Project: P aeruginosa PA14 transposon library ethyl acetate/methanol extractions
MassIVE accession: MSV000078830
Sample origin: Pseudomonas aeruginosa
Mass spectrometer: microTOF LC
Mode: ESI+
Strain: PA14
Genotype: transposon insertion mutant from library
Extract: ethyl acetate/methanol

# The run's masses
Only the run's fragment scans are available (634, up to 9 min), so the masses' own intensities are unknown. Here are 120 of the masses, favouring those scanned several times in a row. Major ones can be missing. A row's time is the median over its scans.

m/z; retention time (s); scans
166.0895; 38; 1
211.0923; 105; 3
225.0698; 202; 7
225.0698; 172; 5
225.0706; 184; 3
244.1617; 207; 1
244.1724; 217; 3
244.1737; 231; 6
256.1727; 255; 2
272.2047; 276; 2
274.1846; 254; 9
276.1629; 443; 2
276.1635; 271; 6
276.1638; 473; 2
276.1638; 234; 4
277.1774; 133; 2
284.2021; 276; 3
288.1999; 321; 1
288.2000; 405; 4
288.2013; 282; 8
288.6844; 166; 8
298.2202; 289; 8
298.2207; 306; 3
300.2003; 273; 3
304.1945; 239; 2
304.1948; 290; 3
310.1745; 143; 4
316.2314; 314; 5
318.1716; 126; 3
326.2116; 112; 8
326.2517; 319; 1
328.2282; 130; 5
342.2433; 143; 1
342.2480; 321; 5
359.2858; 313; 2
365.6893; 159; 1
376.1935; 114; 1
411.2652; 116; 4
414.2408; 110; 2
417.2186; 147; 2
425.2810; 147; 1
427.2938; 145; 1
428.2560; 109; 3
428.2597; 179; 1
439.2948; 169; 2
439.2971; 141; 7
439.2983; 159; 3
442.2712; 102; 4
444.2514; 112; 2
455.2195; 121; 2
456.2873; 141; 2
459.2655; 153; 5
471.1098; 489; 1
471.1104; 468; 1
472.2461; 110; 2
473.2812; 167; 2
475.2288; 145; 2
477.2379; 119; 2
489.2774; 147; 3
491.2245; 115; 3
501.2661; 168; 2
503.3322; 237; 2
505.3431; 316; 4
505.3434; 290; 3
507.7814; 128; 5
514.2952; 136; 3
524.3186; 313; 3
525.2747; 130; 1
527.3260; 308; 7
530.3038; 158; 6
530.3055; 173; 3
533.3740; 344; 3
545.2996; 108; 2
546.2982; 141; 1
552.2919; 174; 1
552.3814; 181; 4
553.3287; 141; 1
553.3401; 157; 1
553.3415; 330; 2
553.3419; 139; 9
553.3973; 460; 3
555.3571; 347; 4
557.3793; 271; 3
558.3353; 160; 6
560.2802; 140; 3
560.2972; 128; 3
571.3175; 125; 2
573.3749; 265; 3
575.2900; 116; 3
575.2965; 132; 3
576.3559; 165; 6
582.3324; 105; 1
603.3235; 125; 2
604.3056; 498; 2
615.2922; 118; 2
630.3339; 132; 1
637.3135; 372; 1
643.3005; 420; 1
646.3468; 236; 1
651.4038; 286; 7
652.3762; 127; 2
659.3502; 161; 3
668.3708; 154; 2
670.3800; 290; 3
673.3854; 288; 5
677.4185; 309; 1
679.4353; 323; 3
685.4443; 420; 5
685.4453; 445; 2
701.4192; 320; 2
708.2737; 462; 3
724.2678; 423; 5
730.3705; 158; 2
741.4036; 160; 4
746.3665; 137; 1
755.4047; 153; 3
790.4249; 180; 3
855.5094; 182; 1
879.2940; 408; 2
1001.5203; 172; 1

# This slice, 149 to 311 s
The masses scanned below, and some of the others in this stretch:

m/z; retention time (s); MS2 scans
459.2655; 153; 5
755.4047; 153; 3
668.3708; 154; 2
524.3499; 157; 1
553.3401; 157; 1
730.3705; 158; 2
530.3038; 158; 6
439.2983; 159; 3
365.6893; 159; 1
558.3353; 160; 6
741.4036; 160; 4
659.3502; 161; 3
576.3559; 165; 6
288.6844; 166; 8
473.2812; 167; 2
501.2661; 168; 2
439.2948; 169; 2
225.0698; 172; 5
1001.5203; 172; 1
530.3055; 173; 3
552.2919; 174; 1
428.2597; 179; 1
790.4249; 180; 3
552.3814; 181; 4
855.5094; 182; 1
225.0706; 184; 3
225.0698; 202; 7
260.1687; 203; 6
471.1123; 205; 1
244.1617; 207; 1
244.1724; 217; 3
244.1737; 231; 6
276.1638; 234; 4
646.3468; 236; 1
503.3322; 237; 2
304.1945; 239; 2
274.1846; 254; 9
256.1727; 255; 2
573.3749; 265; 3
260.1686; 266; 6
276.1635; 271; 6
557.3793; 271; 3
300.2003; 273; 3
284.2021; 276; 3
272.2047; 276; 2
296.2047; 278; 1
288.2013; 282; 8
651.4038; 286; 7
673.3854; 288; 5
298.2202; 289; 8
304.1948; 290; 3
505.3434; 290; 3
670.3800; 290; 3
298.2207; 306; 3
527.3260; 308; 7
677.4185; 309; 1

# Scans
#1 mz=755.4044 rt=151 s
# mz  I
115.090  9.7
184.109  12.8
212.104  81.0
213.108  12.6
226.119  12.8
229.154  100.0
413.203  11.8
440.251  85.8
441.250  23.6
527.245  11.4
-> Likely formula C33H54N8O12 ([M+H]+, ion C33H55N8O12+). (p = 0.86).
Peak assignments:
  226.119 C10H16N3O3+
  212.104 C9H14N3O3+
  184.109 C8H14N3O2+

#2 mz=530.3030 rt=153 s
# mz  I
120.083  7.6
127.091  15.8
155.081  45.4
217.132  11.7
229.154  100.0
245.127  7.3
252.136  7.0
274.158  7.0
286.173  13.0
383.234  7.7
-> [M+H]+ of C27H39N5O6; a weak lead is CCC(C)C(NC(=O)C1CCCN1C(=O)CNC(=O)C1CCCN1C(=O)C(N)Cc1ccccc1)C(=O)O or something close to it. (p = 0.52).
Chance of each structure for C27H39N5O6 [M+H]+:
  CCC(C)C(NC(=O)C1CCCN1C(=O)CNC(=O)C1CCCN1C(=O)C(N)Cc1ccccc1)C(=O)O (0.36)
  CC(C)CC(NC(=O)C1CCCN1C(=O)CNC(=O)C1CCCN1C(=O)C(N)Cc1ccccc1)C(=O)O (in silico) (0.08)
  CCC(C)C(NC(=O)C1CCCN1C(=O)C(Cc1ccccc1)NC(=O)C1CCCN1C(=O)CN)C(=O)O (0.04)
  none of these (0.52)
Peak assignments:
  383.234 C23H31N2O3+
  229.154 C11H21N2O3+
  155.081 C7H11N2O2+

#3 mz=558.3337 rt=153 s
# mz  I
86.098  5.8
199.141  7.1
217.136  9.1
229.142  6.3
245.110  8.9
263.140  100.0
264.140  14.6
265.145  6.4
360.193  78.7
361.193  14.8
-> [M+H]+ of C29H43N5O6; a weak lead is CC(C)C(N)C(=O)NC(C(=O)N1CCCC1C(=O)N1CCCC1C(=O)NC(Cc1ccccc1)C(=O)O)C(C)C or something close to it. (p = 0.69). Class: Polypeptides. This scan alone may not settle the call.
Peak assignments:
  360.193 C19H26N3O4+
  264.140 C18H18NO+
  263.140 C14H19N2O3+
  245.110 C17H13N2+
  229.142 C12H21O4+
  217.136 C13H17N2O+
  86.098 C5H12N+

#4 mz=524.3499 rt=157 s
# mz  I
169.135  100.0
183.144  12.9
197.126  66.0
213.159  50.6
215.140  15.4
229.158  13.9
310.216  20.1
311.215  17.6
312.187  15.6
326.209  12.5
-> Likely formula C26H45N5O6 ([M+H]+, ion C26H46N5O6+). (p = 0.84). Class: Polypeptides. This scan alone may not settle the call.
Chance of each structure for C26H45N5O6 [M+H]+:
  CC(C)CC(NC(=O)C(N)C(C)C)C(=O)N1CCCC1C(=O)NC(C(=O)N1CCCC1C(=O)O)C(C)C (0.48)
  CCC(C)C(NC(=O)C(N)C(C)C)C(=O)N1CCCC1C(=O)NC(C(=O)N1CCCC1C(=O)O)C(C)C (in silico) (0.03)
  none of these (0.49)
Peak assignments:
  326.209 C16H28N3O4+
  312.187 C10H26N5O6+
  311.215 C13H31N2O6+
  229.158 C16H21O+
  215.140 C10H19N2O3+
  213.159 C11H21N2O2+
  197.126 C5H17N4O4+
  169.135 C9H17N2O+

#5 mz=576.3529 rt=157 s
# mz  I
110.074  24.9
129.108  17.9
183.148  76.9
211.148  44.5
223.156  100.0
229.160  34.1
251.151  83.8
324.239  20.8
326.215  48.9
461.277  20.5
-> Likely formula C28H45N7O6 ([M+H]+, ion C28H46N7O6+). (p = 0.93). Class: Polypeptides. This scan alone may not settle the call.
Peak assignments:
  461.277 C24H37N4O5+
  229.160 C16H21O+
  211.148 C16H19+

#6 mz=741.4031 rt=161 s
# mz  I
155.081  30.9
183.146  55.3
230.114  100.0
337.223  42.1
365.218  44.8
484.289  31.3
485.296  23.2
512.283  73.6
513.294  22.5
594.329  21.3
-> [M+H]+ of C36H52N8O9; a weak lead is CCC(C)C(NC(=O)C1CCCN1C(=O)CNC(=O)C1CCCN1C(=O)C(N)Cc1ccccc1)C(=O)N1CCCC1C(=O)NC(CC(N)=O)C(=O)O or something close to it. (p = 0.63).
Peak assignments:
  155.081 C7H11N2O2+

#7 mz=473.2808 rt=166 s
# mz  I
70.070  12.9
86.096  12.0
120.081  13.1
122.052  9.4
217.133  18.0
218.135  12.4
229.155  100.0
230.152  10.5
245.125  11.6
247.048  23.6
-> Likely formula C25H36N4O5 ([M+H]+, ion C25H37N4O5+). (p = 0.83). Class: Polypeptides. This scan alone may not settle the call.
Chance of each structure for C25H36N4O5 [M+H]+:
  CCC(C)C(NC(=O)C1CCCN1C(=O)C(Cc1ccccc1)NC(=O)C1CCCN1)C(=O)O (in silico) (0.15)
  CC(C)CC(NC(=O)C1CCCN1C(=O)C(Cc1ccccc1)NC(=O)C1CCCN1)C(=O)O (in silico) (0.03)
  none of these (0.82)
Peak assignments:
  245.125 C9H17N4O4+
  229.155 C11H21N2O3+
  217.133 C13H17N2O+
  120.081 C8H10N+
  86.096 C5H12N+

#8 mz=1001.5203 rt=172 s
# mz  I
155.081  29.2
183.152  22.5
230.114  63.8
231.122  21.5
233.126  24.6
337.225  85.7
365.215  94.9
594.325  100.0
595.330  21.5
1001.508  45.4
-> Likely formula C50H68N10O12 ([M+H]+, ion C50H69N10O12+). This scan alone may not settle the call. (p = 0.83).
Chance of each structure for C50H68N10O12 [M+H]+:
  CCC(C)C(NC(=O)C1CCCN1C(=O)CNC(=O)C1CCCN1C(=O)C(Cc1ccccc1)NC(=O)C1CCCN1C(=O)C(N)Cc1ccc(O)cc1)C(=O)N1CCCC1C(=O)NC(CC(N)=O)C(=O)O (0.39)
  none of these (0.61)
Peak assignments:
  1001.508 C50H69N10O12+ precursor
  155.081 C7H11N2O2+

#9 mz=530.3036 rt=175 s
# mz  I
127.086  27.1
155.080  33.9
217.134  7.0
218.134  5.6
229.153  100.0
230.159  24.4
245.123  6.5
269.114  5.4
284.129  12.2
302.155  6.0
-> [M+H]+ of C27H39N5O6; a weak lead is CCC(C)C(NC(=O)C1CCCN1C(=O)C(Cc1ccccc1)NC(=O)C1CCCN1C(=O)CN)C(=O)O or something close to it. (p = 0.52).
Chance of each structure for C27H39N5O6 [M+H]+:
  CCC(C)C(NC(=O)C1CCCN1C(=O)C(Cc1ccccc1)NC(=O)C1CCCN1C(=O)CN)C(=O)O (0.23)
  CC(C)CC(NC(=O)C1CCCN1C(=O)C(Cc1ccccc1)NC(=O)C1CCCN1C(=O)CN)C(=O)O (0.10)
  none of these (0.67)
Peak assignments:
  284.129 C17H18NO3+
  245.123 C9H17N4O4+
  229.153 C11H21N2O3+
  217.134 C13H17N2O+
  127.086 C6H11N2O+

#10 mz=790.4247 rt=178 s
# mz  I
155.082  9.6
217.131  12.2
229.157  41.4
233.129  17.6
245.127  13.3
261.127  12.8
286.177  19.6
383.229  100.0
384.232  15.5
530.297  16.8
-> [M+H]+ of C41H55N7O9; a weak lead is CCC(C)C(NC(=O)C1CCCN1C(=O)CNC(=O)C1CCCN1C(=O)C(Cc1ccccc1)NC(=O)C1CCCN1C(=O)C(N)Cc1ccc(O)cc1)C(=O)O or something close to it. This scan alone may not settle the call. (p = 0.63).
Peak assignments:
  233.129 C13H17N2O2+
  217.131 C8H17N4O3+
  155.082 C7H11N2O2+

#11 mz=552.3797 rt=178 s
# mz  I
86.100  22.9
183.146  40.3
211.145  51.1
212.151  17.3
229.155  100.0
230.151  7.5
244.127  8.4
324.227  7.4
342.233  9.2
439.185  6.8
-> Best ion formula, uncertain: C28H50N5O6+. (p = 0.63).
Chance of each structure for C28H49N5O6 [M+H]+:
  CCC(C)C(N)C(=O)N1CCCC1C(=O)NC(C(=O)N1CCCC1C(=O)NC(C(=O)O)C(C)CC)C(C)CC (in silico) (0.13)
  none of these (0.87)
Peak assignments:
  342.233 C12H32N5O6+
  230.151 C10H20N3O3+
  229.155 C11H21N2O3+
  212.151 C9H18N5O+
  211.145 C11H19N2O2+

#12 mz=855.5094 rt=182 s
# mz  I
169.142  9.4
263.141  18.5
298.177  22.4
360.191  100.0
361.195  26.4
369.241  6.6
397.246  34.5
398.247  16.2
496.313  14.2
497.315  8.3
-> [M+H]+ of C43H66N8O10; a weak lead is CC(C)C(NC(=O)C(NC(=O)C1CCCN1C(=O)C(N)C(C)O)C(C)C)C(=O)NC(C(=O)N1CCCC1C(=O)N1CCCC1C(=O)NC(Cc1ccccc1)C(=O)O)C(C)C or something close to it. This scan alone may not settle the call. (p = 0.50)

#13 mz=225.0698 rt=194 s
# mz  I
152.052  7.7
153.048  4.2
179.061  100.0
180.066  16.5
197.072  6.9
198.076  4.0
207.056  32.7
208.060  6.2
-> C13H8N2O2, seen as [M+H]+; assigned to phenazine-1-carboxylic acid, O=C(O)c1cccc2nc3ccccc3nc12. (p = 0.95).
Chance of each structure for C13H8N2O2 [M+H]+:
  phenazine-1-carboxylic acid, O=C(O)c1cccc2nc3ccccc3nc12 (0.95)
  none of these (0.05)
Peak assignments:
  207.056 C13H7N2O+
  197.072 C12H9N2O+
  179.061 C12H7N2+

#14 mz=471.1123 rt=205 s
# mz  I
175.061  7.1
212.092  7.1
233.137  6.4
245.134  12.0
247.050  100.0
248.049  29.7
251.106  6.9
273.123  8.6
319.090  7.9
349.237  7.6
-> Elutes with scan 13, and the two masses fit one molecule, C13H8N2O2, as [M+H]+ there and [2M+Na]+ here. So this ion is probably C26H16N4NaO4+.
Peak assignments:
  175.061 C8H7N4O+

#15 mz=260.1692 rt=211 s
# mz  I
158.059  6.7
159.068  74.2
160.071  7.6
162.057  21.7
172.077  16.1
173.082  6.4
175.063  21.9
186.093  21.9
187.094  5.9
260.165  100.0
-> Reads as calcium adduct ion (CaC15H26N+). (p = 0.70)

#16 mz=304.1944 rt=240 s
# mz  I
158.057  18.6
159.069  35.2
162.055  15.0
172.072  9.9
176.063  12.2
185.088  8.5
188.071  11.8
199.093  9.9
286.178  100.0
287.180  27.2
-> Best ion formula, uncertain: C18H26NO3+. This scan alone may not settle the call. (p = 0.75).
Peak assignments:
  286.178 C18H24NO2+
  188.071 C11H10NO2+
  162.055 C9H8NO2+

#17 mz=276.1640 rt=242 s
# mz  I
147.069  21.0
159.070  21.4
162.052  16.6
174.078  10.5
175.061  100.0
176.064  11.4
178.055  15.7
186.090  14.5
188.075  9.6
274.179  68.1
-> Reads as calcium adduct ion (CaC15H26NO+). This scan alone may not settle the call. (p = 0.70)

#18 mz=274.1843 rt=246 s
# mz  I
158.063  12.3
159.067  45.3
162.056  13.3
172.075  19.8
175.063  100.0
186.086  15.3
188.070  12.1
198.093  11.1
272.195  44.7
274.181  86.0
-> Reads as calcium adduct ion (CaC16H28N+). (p = 0.54)

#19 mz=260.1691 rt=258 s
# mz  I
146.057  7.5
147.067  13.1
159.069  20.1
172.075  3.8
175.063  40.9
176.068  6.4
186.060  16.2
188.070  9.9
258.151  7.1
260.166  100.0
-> [M+H]+ of C16H21NO2; best candidate, uncertain: 2-heptyl-3-hydroxy-4(1H)-Quinolone, CCCCCCCc1nc2ccccc2c(O)c1O. (p = 0.51).
Chance of each structure for C16H21NO2 [M+H]+:
  2-heptyl-3-hydroxy-4(1H)-Quinolone, CCCCCCCc1nc2ccccc2c(O)c1O (0.51)
  none of these (0.49)
Peak assignments:
  260.166 C16H22NO2+ precursor
  188.070 C11H10NO2+
  172.075 C11H10NO+

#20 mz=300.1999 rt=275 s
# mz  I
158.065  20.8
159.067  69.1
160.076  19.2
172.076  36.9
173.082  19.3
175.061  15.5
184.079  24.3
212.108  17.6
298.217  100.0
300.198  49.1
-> Reads as calcium adduct ion (CaC18H30N+). (p = 0.54)

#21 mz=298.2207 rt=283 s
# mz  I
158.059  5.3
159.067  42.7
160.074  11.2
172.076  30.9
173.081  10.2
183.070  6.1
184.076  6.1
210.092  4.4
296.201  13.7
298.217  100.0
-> [M+H]+ of C20H27NO; a weak lead is CCCCCCCCC=CCc1cc(=O)c2ccccc2[nH]1 or something close to it. (p = 0.64).
Chance of each structure for C20H27NO [M+H]+:
  CCCCCCCCC=CCc1cc(=O)c2ccccc2[nH]1 (0.50)
  2-[(E)-dec-1-enyl]-1-methylquinolin-4-one, CCCCCCCCC=Cc1cc(=O)c2ccccc2n1C (0.06)
  2-octyl-1-prop-1-enylquinolin-4-one, CC=Cn1c(CCCCCCCC)cc(=O)c2ccccc21 (0.04)
  none of these (0.40)
Peak assignments:
  298.217 C20H28NO+ precursor
  184.076 C12H10NO+
  172.076 C11H10NO+
  160.074 C10H10NO+
  158.059 C10H8NO+

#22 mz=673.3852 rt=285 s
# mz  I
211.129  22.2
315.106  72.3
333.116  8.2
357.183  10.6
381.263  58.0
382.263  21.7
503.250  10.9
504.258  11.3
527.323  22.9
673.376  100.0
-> Best ion formula, uncertain: C32H58NaO13+. This scan alone may not settle the call. (p = 0.79).
Chance of each structure for C32H58O13 [M+Na]+:
  Rha-Rha-C10-C10, CCCCCCCC(CC(=O)O)OC(=O)CC(CCCCCCC)OC1OC(C)C(O)C(O)C1OC1OC(C)C(O)C(O)C1O (0.28)
  CCCCCCCC(CC(=O)O)OC(=O)CC(CCCCCCC)OC1OC(C)C(O)C(OC2OC(C)C(O)C(O)C2O)C1O (0.06)
  CCCCCC(C)C(CC(=O)O)OC(=O)CC(OC1OC(C)C(O)C(O)C1OC1OC(C)C(O)C(O)C1O)C(C)CCCCC (0.03)
  none of these (0.63)
Peak assignments:
  673.376 C32H58NaO13+ precursor
  211.129 C10H20NaO3+

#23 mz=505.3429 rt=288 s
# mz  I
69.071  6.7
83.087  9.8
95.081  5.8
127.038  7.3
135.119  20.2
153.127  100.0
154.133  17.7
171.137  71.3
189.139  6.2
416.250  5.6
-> [M+H]+ of C26H48O9; probably Rha-C10-C10, CCCCCCCC(CC(=O)O)OC(=O)CC(CCCCCCC)OC1OC(C)C(O)C(O)C1O or a near isomer. (p = 0.75).
Peak assignments:
  171.137 C10H19O2+
  153.127 C10H17O+
  127.038 C6H7O3+
  83.087 C6H11+
  69.071 C5H9+

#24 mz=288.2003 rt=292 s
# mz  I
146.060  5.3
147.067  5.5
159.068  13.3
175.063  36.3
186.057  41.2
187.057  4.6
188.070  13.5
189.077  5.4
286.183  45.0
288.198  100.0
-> Reads as calcium adduct ion (CaC17H30N+). (p = 0.56)

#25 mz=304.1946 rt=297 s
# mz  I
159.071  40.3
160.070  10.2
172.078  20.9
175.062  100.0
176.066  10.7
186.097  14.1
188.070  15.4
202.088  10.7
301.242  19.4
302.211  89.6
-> Best ion formula, uncertain: C18H26NO3+.

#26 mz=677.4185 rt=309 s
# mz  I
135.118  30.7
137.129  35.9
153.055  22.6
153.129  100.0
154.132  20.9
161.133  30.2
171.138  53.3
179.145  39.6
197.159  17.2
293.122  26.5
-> Best ion formula, uncertain: C34H61O13+. This scan alone may not settle the call. (p = 0.67).
Chance of each structure for C34H60O13 [M+H]+:
  CCCCCC=CCCC(CC(=O)OC(CCCCCCC)CC(=O)O)OC1OC(C)C(O)C(O)C1OC1OC(C)C(O)C(O)C1O (0.18)
  CCCCCCC=CCC(CC(=O)O)OC(=O)CC(CCCCCCC)OC1OC(C)C(O)C(O)C1OC1OC(C)C(O)C(O)C1O (0.11)
  none of these (0.71)
Peak assignments:
  293.122 C12H21O8+
  171.138 C10H19O2+
  161.133 C12H17+
  153.129 C10H17O+
  153.055 C8H9O3+
  135.118 C10H15+

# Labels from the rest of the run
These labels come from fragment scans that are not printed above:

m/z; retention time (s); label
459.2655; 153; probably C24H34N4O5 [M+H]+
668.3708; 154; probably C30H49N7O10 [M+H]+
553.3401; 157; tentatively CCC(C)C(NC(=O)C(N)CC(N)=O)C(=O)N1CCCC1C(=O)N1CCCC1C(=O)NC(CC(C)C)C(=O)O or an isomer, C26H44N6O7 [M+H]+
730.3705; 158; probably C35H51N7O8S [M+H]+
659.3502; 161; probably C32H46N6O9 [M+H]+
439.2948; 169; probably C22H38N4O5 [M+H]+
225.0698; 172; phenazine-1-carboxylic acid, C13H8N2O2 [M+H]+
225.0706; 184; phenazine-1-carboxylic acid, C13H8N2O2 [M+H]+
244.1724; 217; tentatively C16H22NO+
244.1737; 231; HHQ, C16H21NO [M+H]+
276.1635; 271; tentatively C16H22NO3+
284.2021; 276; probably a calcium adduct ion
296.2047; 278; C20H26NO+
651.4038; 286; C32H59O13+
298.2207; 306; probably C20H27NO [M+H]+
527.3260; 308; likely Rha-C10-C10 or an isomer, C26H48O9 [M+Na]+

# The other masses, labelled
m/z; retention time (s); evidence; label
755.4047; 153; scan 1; probably C33H54N8O12 [M+H]+
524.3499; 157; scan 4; probably C26H45N5O6 [M+H]+
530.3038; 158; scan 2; tentatively CCC(C)C(NC(=O)C1CCCN1C(=O)CNC(=O)C1CCCN1C(=O)C(N)Cc1ccccc1)C(=O)O or an isomer, C27H39N5O6 [M+H]+
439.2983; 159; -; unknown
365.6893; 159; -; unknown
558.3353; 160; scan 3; tentatively CC(C)C(N)C(=O)NC(C(=O)N1CCCC1C(=O)N1CCCC1C(=O)NC(Cc1ccccc1)C(=O)O)C(C)C or an isomer, C29H43N5O6 [M+H]+
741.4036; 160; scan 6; tentatively CCC(C)C(NC(=O)C1CCCN1C(=O)CNC(=O)C1CCCN1C(=O)C(N)Cc1ccccc1)C(=O)N1CCCC1C(=O)NC(CC(N)=O)C(=O)O or an isomer, C36H52N8O9 [M+H]+
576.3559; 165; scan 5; probably C28H45N7O6 [M+H]+
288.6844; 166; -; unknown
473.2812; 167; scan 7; probably C25H36N4O5 [M+H]+
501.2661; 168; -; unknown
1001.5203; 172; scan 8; probably C50H68N10O12 [M+H]+
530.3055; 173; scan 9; tentatively CCC(C)C(NC(=O)C1CCCN1C(=O)C(Cc1ccccc1)NC(=O)C1CCCN1C(=O)CN)C(=O)O or an isomer, C27H39N5O6 [M+H]+
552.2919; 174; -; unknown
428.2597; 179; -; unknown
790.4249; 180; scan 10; tentatively CCC(C)C(NC(=O)C1CCCN1C(=O)CNC(=O)C1CCCN1C(=O)C(Cc1ccccc1)NC(=O)C1CCCN1C(=O)C(N)Cc1ccc(O)cc1)C(=O)O or an isomer, C41H55N7O9 [M+H]+
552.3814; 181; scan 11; tentatively C28H50N5O6+
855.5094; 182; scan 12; tentatively CC(C)C(NC(=O)C(NC(=O)C1CCCN1C(=O)C(N)C(C)O)C(C)C)C(=O)NC(C(=O)N1CCCC1C(=O)N1CCCC1C(=O)NC(Cc1ccccc1)C(=O)O)C(C)C or an isomer, C43H66N8O10 [M+H]+
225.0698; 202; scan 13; phenazine-1-carboxylic acid, C13H8N2O2 [M+H]+
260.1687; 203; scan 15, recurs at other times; probably a calcium adduct ion (perhaps background, or a peak's tail)
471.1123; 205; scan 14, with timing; probably [2M+Na]+ of the molecule that gives 225.0698 (phenazine-1-carboxylic acid)
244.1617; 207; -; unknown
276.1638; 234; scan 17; probably a calcium adduct ion
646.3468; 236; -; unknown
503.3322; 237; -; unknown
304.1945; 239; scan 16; tentatively C18H26NO3+
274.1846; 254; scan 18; probably a calcium adduct ion
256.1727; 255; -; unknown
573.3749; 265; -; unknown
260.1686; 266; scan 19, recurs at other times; tentatively 2-heptyl-3-hydroxy-4(1H)-Quinolone, C16H21NO2 [M+H]+ (perhaps background, or a peak's tail)
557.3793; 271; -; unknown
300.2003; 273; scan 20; probably a calcium adduct ion
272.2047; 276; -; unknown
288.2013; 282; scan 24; probably a calcium adduct ion
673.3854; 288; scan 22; tentatively C32H58NaO13+
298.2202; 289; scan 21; tentatively CCCCCCCCC=CCc1cc(=O)c2ccccc2[nH]1 or an isomer, C20H27NO [M+H]+
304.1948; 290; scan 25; tentatively C18H26NO3+
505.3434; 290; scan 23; likely Rha-C10-C10 or an isomer, C26H48O9 [M+H]+
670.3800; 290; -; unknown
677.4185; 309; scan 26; tentatively C34H61O13+

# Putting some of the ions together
- At 202 s, 2 masses probably come from one molecule, phenazine-1-carboxylic acid (C13H8N2O2): 225.0698 [M+H]+ and 471.1123 [2M+Na]+.